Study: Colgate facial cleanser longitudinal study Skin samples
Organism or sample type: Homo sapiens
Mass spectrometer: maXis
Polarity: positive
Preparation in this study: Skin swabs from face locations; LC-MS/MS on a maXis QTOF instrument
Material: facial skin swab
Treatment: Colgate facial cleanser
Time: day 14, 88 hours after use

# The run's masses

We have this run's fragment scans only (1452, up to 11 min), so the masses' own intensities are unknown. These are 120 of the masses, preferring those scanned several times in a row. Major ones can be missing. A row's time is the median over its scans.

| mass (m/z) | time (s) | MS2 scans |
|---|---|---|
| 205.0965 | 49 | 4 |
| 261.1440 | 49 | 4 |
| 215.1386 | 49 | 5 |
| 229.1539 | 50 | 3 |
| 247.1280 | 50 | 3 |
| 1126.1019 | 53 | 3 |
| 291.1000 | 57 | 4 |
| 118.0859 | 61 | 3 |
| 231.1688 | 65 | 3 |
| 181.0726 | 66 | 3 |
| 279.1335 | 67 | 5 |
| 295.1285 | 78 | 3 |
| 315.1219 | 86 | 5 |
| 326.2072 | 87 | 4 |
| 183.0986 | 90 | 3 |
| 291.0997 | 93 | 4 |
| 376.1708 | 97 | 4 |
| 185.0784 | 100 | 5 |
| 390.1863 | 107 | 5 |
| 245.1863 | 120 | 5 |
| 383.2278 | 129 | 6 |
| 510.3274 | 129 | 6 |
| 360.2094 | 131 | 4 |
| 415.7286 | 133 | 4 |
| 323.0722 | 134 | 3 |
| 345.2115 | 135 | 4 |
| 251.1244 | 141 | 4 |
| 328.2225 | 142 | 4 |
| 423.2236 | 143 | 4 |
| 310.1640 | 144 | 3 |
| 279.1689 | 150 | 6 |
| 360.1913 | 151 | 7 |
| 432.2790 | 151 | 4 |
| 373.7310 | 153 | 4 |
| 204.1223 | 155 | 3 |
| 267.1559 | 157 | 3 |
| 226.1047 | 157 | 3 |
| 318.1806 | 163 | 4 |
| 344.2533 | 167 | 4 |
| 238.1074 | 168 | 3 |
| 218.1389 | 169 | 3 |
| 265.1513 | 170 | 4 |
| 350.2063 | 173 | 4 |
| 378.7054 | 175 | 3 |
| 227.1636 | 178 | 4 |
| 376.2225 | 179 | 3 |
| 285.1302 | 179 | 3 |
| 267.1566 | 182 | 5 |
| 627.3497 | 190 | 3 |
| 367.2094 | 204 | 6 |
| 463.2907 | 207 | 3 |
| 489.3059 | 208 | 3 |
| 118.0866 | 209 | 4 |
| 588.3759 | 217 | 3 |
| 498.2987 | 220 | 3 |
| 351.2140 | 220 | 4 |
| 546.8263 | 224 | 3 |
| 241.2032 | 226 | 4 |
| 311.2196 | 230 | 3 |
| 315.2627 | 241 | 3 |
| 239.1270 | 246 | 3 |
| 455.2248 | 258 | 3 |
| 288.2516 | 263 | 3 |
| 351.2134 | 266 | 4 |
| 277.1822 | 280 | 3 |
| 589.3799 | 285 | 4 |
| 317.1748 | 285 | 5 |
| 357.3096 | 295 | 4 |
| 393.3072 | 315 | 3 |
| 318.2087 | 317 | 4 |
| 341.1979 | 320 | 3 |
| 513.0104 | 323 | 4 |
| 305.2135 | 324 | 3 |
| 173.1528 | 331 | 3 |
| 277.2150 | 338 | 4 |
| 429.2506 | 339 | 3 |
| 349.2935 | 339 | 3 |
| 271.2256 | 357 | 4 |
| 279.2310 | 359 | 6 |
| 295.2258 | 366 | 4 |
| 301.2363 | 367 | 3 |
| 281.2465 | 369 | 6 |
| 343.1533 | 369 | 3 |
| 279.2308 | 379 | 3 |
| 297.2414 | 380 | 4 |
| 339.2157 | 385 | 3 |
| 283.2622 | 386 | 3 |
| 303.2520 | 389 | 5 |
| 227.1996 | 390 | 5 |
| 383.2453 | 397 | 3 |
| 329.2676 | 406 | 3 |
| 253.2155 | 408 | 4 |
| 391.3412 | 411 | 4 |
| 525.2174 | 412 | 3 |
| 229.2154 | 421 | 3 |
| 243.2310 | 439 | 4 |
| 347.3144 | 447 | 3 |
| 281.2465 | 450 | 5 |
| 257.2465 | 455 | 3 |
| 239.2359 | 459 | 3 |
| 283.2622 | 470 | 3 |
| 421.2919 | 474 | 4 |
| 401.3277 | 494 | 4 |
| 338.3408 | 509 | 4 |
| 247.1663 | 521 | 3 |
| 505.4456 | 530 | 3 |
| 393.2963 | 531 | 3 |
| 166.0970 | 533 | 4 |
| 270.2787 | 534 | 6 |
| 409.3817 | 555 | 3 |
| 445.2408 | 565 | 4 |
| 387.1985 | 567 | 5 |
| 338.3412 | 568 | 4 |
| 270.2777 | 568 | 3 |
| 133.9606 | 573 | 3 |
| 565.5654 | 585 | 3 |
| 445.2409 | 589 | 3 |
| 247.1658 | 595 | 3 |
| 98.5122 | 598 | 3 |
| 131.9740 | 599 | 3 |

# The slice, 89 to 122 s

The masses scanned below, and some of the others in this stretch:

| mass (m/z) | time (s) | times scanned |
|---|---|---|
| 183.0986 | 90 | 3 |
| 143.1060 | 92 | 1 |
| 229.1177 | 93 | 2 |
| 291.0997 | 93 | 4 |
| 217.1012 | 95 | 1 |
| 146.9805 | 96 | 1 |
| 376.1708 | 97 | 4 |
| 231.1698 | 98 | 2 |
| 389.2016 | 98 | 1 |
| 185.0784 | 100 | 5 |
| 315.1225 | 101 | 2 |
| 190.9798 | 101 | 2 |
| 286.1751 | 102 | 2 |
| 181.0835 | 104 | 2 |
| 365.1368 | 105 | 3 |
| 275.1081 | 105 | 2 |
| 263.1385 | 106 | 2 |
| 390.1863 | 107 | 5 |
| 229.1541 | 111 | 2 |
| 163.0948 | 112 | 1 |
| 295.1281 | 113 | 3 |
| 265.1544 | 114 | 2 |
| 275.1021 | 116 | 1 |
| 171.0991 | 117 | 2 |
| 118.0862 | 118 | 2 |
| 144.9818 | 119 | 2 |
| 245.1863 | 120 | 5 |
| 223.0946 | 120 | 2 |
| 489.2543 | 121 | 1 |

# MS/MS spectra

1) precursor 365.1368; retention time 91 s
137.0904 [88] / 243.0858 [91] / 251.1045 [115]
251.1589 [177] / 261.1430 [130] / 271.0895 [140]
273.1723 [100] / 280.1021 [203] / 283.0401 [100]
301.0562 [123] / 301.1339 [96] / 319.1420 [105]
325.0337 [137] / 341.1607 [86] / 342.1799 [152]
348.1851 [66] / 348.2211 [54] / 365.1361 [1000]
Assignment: Ion formula probably C20H22NaO5+. Another ion of the same compound would help confirm this. Much of the strong signal is not assigned to this ion.

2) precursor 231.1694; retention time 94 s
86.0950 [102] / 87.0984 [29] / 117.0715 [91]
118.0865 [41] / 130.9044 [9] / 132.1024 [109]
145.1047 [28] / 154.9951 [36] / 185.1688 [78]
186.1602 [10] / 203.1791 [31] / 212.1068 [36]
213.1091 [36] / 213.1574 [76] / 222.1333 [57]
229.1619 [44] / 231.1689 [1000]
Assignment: Likely formula C11H22N2O3 ([M+H]+, ion C11H23N2O3+).

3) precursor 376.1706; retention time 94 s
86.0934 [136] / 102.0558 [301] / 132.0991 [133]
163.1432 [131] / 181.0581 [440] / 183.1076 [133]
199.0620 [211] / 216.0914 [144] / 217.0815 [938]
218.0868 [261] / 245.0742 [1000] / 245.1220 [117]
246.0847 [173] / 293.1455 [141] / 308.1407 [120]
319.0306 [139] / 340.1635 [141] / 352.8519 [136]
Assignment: Small ions: 163.1432 C7H19N2O2+, 102.0558 C4H8NO2+. Formula: undetermined. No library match.

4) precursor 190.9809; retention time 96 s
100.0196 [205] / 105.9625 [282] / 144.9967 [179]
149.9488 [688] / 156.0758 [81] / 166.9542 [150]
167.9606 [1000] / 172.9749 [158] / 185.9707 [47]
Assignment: Reads as inorganic or metal-containing ion. Estimated probability 0.80.

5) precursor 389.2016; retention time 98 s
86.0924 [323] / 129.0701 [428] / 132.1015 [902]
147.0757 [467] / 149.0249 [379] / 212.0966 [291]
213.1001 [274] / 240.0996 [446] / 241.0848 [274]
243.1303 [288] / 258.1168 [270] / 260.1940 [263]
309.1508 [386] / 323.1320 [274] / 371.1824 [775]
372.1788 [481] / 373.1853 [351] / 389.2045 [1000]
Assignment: Ion formula probably C16H29N4O7+. Estimated probability 0.60.
Peak formulas, by exact mass: 389.2045: C16H29N4O7+ precursor; 372.1788: C16H26N3O7+; 323.1320: C14H19N4O5+; 243.1303: C6H19N4O6+; 147.0757: C5H11N2O3+; 132.1015: C6H14NO2+; 129.0701: C10H9+

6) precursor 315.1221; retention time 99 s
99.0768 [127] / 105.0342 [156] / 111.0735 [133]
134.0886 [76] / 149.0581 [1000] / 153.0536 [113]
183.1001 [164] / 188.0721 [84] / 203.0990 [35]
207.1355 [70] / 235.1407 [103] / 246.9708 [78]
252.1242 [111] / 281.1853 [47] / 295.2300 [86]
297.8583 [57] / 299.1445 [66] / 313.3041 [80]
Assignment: [M+H]+ of C18H18O5, probably Diethylene glycol dibenzoate, O=C(OCCOCCOC(=O)c1ccccc1)c1ccccc1. Estimated probability 0.72.
Peak formulas, by exact mass: 183.1001: C10H15O3+; 153.0536: C8H9O3+; 149.0581: C9H9O2+; 105.0342: C7H5O+ benzoyl
Structure candidates for C18H18O5 [M+H]+, most likely first: Diethylene glycol dibenzoate, O=C(OCCOCCOC(=O)c1ccccc1)c1ccccc1, p=72%; not listed, p=28%

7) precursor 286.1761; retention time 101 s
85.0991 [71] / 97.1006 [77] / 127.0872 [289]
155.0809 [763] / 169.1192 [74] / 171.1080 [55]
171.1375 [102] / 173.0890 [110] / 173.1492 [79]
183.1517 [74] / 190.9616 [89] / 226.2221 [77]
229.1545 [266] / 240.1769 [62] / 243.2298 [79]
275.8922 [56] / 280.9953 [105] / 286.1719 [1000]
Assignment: Candidate ion formulas, none certain: C13H24N3O4+, score 0.57. Top candidate: [M+H]+ of C13H23N3O4. Assuming C13H24N3O4+: assigned ions: 229.1545 C11H21N2O3+, 171.1375 C10H19O2+, 155.0809 C7H11N2O2+, 127.0872 C6H11N2O+, 97.1006 C7H13+. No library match.

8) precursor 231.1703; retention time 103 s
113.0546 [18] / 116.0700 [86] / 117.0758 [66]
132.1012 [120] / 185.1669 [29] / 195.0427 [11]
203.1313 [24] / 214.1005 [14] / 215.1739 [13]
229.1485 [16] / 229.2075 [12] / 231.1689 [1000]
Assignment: Likely formula C11H22N2O3 ([M+H]+, ion C11H23N2O3+). Estimated probability 0.83.
Peak formulas, by exact mass: 231.1689: C11H23N2O3+ precursor; 132.1012: C6H14NO2+; 116.0700: C5H10NO2+
Structure candidates for C11H22N2O3 [M+H]+, most likely first: Valylleucine, CC(C)CC(NC(=O)C(N)C(C)C)C(=O)O, p=20%; not listed, p=80%

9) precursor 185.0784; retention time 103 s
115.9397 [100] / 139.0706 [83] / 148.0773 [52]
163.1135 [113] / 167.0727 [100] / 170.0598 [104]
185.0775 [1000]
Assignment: Ion formula probably C7H14NaO4+. Another ion of the same compound would help confirm this.

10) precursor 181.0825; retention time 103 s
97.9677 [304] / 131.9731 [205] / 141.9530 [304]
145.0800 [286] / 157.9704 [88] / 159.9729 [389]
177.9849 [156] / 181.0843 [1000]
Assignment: Reads as inorganic or metal-containing ion. This scan alone may not settle the call. Estimated probability 0.72.

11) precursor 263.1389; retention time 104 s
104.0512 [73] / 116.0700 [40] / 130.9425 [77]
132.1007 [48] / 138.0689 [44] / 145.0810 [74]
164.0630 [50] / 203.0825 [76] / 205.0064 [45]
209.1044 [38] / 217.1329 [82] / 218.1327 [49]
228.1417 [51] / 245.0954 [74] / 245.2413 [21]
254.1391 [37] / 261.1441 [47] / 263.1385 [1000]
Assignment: Ion formula probably C14H19N2O3+. This scan alone may not settle the call.

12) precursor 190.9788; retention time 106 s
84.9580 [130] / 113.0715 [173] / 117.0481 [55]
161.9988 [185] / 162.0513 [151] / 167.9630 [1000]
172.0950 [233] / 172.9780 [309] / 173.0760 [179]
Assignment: Reads as inorganic or metal-containing ion. This scan alone may not settle the call. Estimated probability 0.76.

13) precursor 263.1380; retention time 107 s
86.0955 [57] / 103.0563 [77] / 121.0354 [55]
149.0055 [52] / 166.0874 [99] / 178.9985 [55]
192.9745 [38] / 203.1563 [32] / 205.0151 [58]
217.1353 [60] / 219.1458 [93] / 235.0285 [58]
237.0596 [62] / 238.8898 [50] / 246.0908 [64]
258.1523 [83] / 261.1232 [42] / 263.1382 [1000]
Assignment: Ion formula probably C14H19N2O3+. This scan alone may not settle the call.

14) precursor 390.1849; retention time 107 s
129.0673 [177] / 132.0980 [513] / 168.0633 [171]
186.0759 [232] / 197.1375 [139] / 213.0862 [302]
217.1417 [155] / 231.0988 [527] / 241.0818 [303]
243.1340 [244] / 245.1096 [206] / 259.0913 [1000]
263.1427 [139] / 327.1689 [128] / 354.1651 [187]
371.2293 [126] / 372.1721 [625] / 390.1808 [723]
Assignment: Mass differences fit 2 H2O to 354.1651. Formula: undetermined. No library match.

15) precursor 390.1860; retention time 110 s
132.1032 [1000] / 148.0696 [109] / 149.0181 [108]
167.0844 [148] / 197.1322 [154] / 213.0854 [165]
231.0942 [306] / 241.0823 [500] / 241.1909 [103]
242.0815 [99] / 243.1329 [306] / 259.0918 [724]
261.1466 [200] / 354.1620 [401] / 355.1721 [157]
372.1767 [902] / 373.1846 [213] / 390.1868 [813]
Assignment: Ion formula probably C16H28N3O8+. Estimated probability 0.60.
Peak formulas, by exact mass: 390.1868: C16H28N3O8+ precursor; 372.1767: C16H26N3O7+; 259.0918: C10H15N2O6+; 243.1329: C11H19N2O4+; 242.0815: C14H12NO3+; 241.1909: C13H25N2O2+; 241.0823: C10H13N2O5+; 213.0854: C9H13N2O4+; 197.1322: C15H17+; 167.0844: C13H11+; 149.0181: C3H5N2O5+
Structure candidates for C16H27N3O8 [M+H]+, most likely first: Glu-Glu-Leu, CC(C)CC(NC(=O)C(CCC(=O)O)NC(=O)C(N)CCC(=O)O)C(=O)O, p=20%; Glu-Glu-Ile, CCC(C)C(NC(=O)C(CCC(=O)O)NC(=O)C(N)CCC(=O)O)C(=O)O, p=15%; not listed, p=65%

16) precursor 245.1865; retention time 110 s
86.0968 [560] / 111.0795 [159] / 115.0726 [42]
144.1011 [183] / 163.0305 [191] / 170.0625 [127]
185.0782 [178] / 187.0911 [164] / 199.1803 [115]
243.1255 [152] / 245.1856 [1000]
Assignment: Likely formula C12H24N2O3 ([M+H]+, ion C12H25N2O3+). Estimated probability 0.75. Class: Carboxylic acids and derivatives.
Peak formulas, by exact mass: 245.1856: C12H25N2O3+ precursor; 199.1803: C11H23N2O+; 144.1011: C7H14NO2+; 111.0795: C7H11O+; 86.0968: C5H12N+

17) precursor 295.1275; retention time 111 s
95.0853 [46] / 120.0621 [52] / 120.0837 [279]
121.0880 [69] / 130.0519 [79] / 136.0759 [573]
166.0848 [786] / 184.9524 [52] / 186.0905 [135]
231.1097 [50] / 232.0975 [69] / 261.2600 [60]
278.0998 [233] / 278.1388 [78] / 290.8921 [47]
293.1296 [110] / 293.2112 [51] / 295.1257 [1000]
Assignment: Tentatively Glutamylphenylalanine, NC(CCC(=O)NC(Cc1ccccc1)C(=O)O)C(=O)O (C14H18N2O5, [M+H]+). Estimated probability 0.61.
Peak formulas, by exact mass: 295.1257: C14H19N2O5+ precursor; 278.0998: C14H16NO5+; 232.0975: C13H14NO3+; 186.0905: C12H12NO+; 166.0848: C9H12NO2+; 136.0759: C8H10NO+; 95.0853: C7H11+
Structure candidates for C14H18N2O5 [M+H]+, most likely first: Glutamylphenylalanine, NC(CCC(=O)NC(Cc1ccccc1)C(=O)O)C(=O)O, p=61%; not listed, p=39%

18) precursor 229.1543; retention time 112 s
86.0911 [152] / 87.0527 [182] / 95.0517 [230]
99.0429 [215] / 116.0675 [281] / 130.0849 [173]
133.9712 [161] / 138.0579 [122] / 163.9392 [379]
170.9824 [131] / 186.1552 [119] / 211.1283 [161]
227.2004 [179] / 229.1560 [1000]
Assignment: Composition C11H21N2O3+; not identified further. This scan alone may not settle the call. Much of the strong signal is not assigned to this ion.

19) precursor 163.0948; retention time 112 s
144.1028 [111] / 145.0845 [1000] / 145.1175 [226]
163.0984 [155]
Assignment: Ion formula probably C7H15O4+. This scan alone may not settle the call. Estimated probability 0.73.
Peak formulas, by exact mass: 145.0845: C7H13O3+
Structure candidates for C7H14O4 [M+H]+, most likely first: 1-butyrylglycerol, CCCC(=O)OCC(O)CO, p=10%; not listed, p=90%

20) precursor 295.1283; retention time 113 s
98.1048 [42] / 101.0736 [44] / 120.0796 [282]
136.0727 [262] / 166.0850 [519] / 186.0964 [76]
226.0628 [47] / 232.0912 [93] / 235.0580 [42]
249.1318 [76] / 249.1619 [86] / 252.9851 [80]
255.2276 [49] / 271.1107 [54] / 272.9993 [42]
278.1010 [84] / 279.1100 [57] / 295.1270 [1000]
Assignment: Tentatively Glutamylphenylalanine, NC(CCC(=O)NC(Cc1ccccc1)C(=O)O)C(=O)O (C14H18N2O5, [M+H]+). Estimated probability 0.61.
Peak formulas, by exact mass: 295.1270: C14H19N2O5+ precursor; 278.1010: C14H16NO5+; 235.0580: C12H11O5+; 166.0850: C9H12NO2+; 120.0796: C8H10N+
Structure candidates for C14H18N2O5 [M+H]+, most likely first: Glutamylphenylalanine, NC(CCC(=O)NC(Cc1ccccc1)C(=O)O)C(=O)O, p=61%; not listed, p=39%

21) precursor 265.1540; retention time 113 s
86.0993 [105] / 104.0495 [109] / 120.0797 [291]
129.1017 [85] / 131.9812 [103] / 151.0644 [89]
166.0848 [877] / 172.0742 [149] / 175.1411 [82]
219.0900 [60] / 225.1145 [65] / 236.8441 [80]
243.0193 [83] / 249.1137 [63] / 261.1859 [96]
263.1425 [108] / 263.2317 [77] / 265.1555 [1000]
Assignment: Likely formula C14H20N2O3 ([M+H]+, ion C14H21N2O3+). Estimated probability 0.85.
Peak formulas, by exact mass: 265.1555: C14H21N2O3+ precursor; 172.0742: C11H10NO+; 166.0848: C9H12NO2+; 129.1017: C6H13N2O+; 120.0797: C8H10N+; 104.0495: C7H6N+
Structure candidates for C14H20N2O3 [M+H]+, most likely first: 2-(5-aminopentanoylamino)-3-phenylpropanoic acid, NCCCCC(=O)NC(Cc1ccccc1)C(=O)O, p=17%; Valylphenylalanine, CC(C)C(N)C(=O)NC(Cc1ccccc1)C(=O)O, p=5%; 2-(butan-2-ylcarbamoylamino)-3-phenylpropanoic acid, CCC(C)NC(=O)NC(Cc1ccccc1)C(=O)O, p=3%; not listed, p=75%

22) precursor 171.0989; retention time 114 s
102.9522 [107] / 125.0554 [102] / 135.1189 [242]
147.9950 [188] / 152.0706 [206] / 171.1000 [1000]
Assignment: Ion formula probably C7H16NaO3+. This scan alone may not settle the call.

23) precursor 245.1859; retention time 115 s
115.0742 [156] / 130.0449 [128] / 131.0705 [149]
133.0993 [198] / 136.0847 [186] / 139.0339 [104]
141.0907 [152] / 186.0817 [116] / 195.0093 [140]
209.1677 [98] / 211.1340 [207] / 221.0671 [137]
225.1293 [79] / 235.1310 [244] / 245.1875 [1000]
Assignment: Composition C12H25N2O3+; not identified further. This scan alone may not settle the call.

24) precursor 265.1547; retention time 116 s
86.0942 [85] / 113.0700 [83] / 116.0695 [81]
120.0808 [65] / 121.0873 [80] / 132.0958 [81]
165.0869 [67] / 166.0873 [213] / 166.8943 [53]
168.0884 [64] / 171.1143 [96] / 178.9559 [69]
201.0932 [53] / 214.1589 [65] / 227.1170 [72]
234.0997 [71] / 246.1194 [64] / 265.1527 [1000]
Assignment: Ion formula probably C14H21N2O3+. This scan alone may not settle the call.

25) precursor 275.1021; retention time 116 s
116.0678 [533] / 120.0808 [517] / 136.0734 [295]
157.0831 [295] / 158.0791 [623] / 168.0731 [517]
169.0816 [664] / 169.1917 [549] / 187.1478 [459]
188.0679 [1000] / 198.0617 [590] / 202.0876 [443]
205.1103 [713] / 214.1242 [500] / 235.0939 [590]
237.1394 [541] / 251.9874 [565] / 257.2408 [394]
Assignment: Composition C14H15N2O4+; not identified further. This scan alone may not settle the call. Much of the strong signal is not assigned to this ion.

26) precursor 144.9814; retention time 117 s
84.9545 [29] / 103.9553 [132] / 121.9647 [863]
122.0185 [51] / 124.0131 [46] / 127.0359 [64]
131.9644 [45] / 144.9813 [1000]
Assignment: Reads as inorganic or metal-containing ion. Estimated probability 0.80.

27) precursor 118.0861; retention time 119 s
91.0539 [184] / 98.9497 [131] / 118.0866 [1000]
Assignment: Ion formula probably C5H12NO2+.

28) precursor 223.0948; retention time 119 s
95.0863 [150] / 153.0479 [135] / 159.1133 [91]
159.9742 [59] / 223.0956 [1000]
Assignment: Ion formula probably C12H15O4+. This scan alone may not settle the call.

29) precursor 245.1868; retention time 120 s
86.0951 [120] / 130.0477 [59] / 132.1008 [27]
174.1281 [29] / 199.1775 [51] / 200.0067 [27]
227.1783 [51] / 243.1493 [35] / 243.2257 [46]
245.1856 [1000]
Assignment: Likely formula C12H24N2O3 ([M+H]+, ion C12H25N2O3+).

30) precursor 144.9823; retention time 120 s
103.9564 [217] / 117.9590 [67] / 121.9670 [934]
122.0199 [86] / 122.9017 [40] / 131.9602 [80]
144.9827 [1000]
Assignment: Reads as inorganic or metal-containing ion. Estimated probability 0.80.

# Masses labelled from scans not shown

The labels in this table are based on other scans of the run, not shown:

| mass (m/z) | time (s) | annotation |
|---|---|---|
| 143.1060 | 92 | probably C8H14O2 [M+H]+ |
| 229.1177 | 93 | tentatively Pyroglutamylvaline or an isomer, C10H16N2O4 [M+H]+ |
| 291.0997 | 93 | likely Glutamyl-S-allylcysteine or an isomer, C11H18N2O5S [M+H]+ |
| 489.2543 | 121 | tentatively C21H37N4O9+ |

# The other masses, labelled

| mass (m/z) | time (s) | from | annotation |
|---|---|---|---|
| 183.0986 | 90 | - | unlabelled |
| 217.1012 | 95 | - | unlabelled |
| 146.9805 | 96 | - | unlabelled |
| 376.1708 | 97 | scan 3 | unlabelled |
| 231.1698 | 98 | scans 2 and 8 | probably C11H22N2O3 [M+H]+ |
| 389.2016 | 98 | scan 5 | tentatively C16H29N4O7+ |
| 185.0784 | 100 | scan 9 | tentatively C7H14NaO4+ |
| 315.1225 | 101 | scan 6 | likely Diethylene glycol dibenzoate, C18H18O5 [M+H]+, usually a lab contaminant |
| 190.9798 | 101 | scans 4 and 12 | probably an inorganic or metal-containing ion |
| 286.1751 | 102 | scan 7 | unlabelled |
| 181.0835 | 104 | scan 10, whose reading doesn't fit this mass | unlabelled |
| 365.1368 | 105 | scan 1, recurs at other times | tentatively C20H22NaO5+ (the spectrum may be mixed) (perhaps background, or a peak's tail) |
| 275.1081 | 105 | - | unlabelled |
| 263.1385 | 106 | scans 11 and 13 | tentatively C14H19N2O3+ |
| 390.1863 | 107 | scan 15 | tentatively C16H28N3O8+ |
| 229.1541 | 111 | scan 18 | probably C11H21N2O3+ (the spectrum may be mixed) |
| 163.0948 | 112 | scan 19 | tentatively C7H15O4+ |
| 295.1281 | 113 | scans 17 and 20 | tentatively Glutamylphenylalanine, C14H18N2O5 [M+H]+ |
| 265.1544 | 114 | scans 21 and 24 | probably C14H20N2O3 [M+H]+ |
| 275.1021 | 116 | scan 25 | probably C14H15N2O4+ (the spectrum may be mixed) |
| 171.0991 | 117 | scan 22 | tentatively C7H16NaO3+ |
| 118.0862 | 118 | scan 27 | tentatively C5H12NO2+ |
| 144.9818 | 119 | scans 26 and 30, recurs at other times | probably an inorganic or metal-containing ion (perhaps background, or a peak's tail) |
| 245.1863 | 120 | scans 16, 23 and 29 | probably C12H24N2O3 [M+H]+ |
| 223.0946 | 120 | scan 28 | tentatively C12H15O4+ |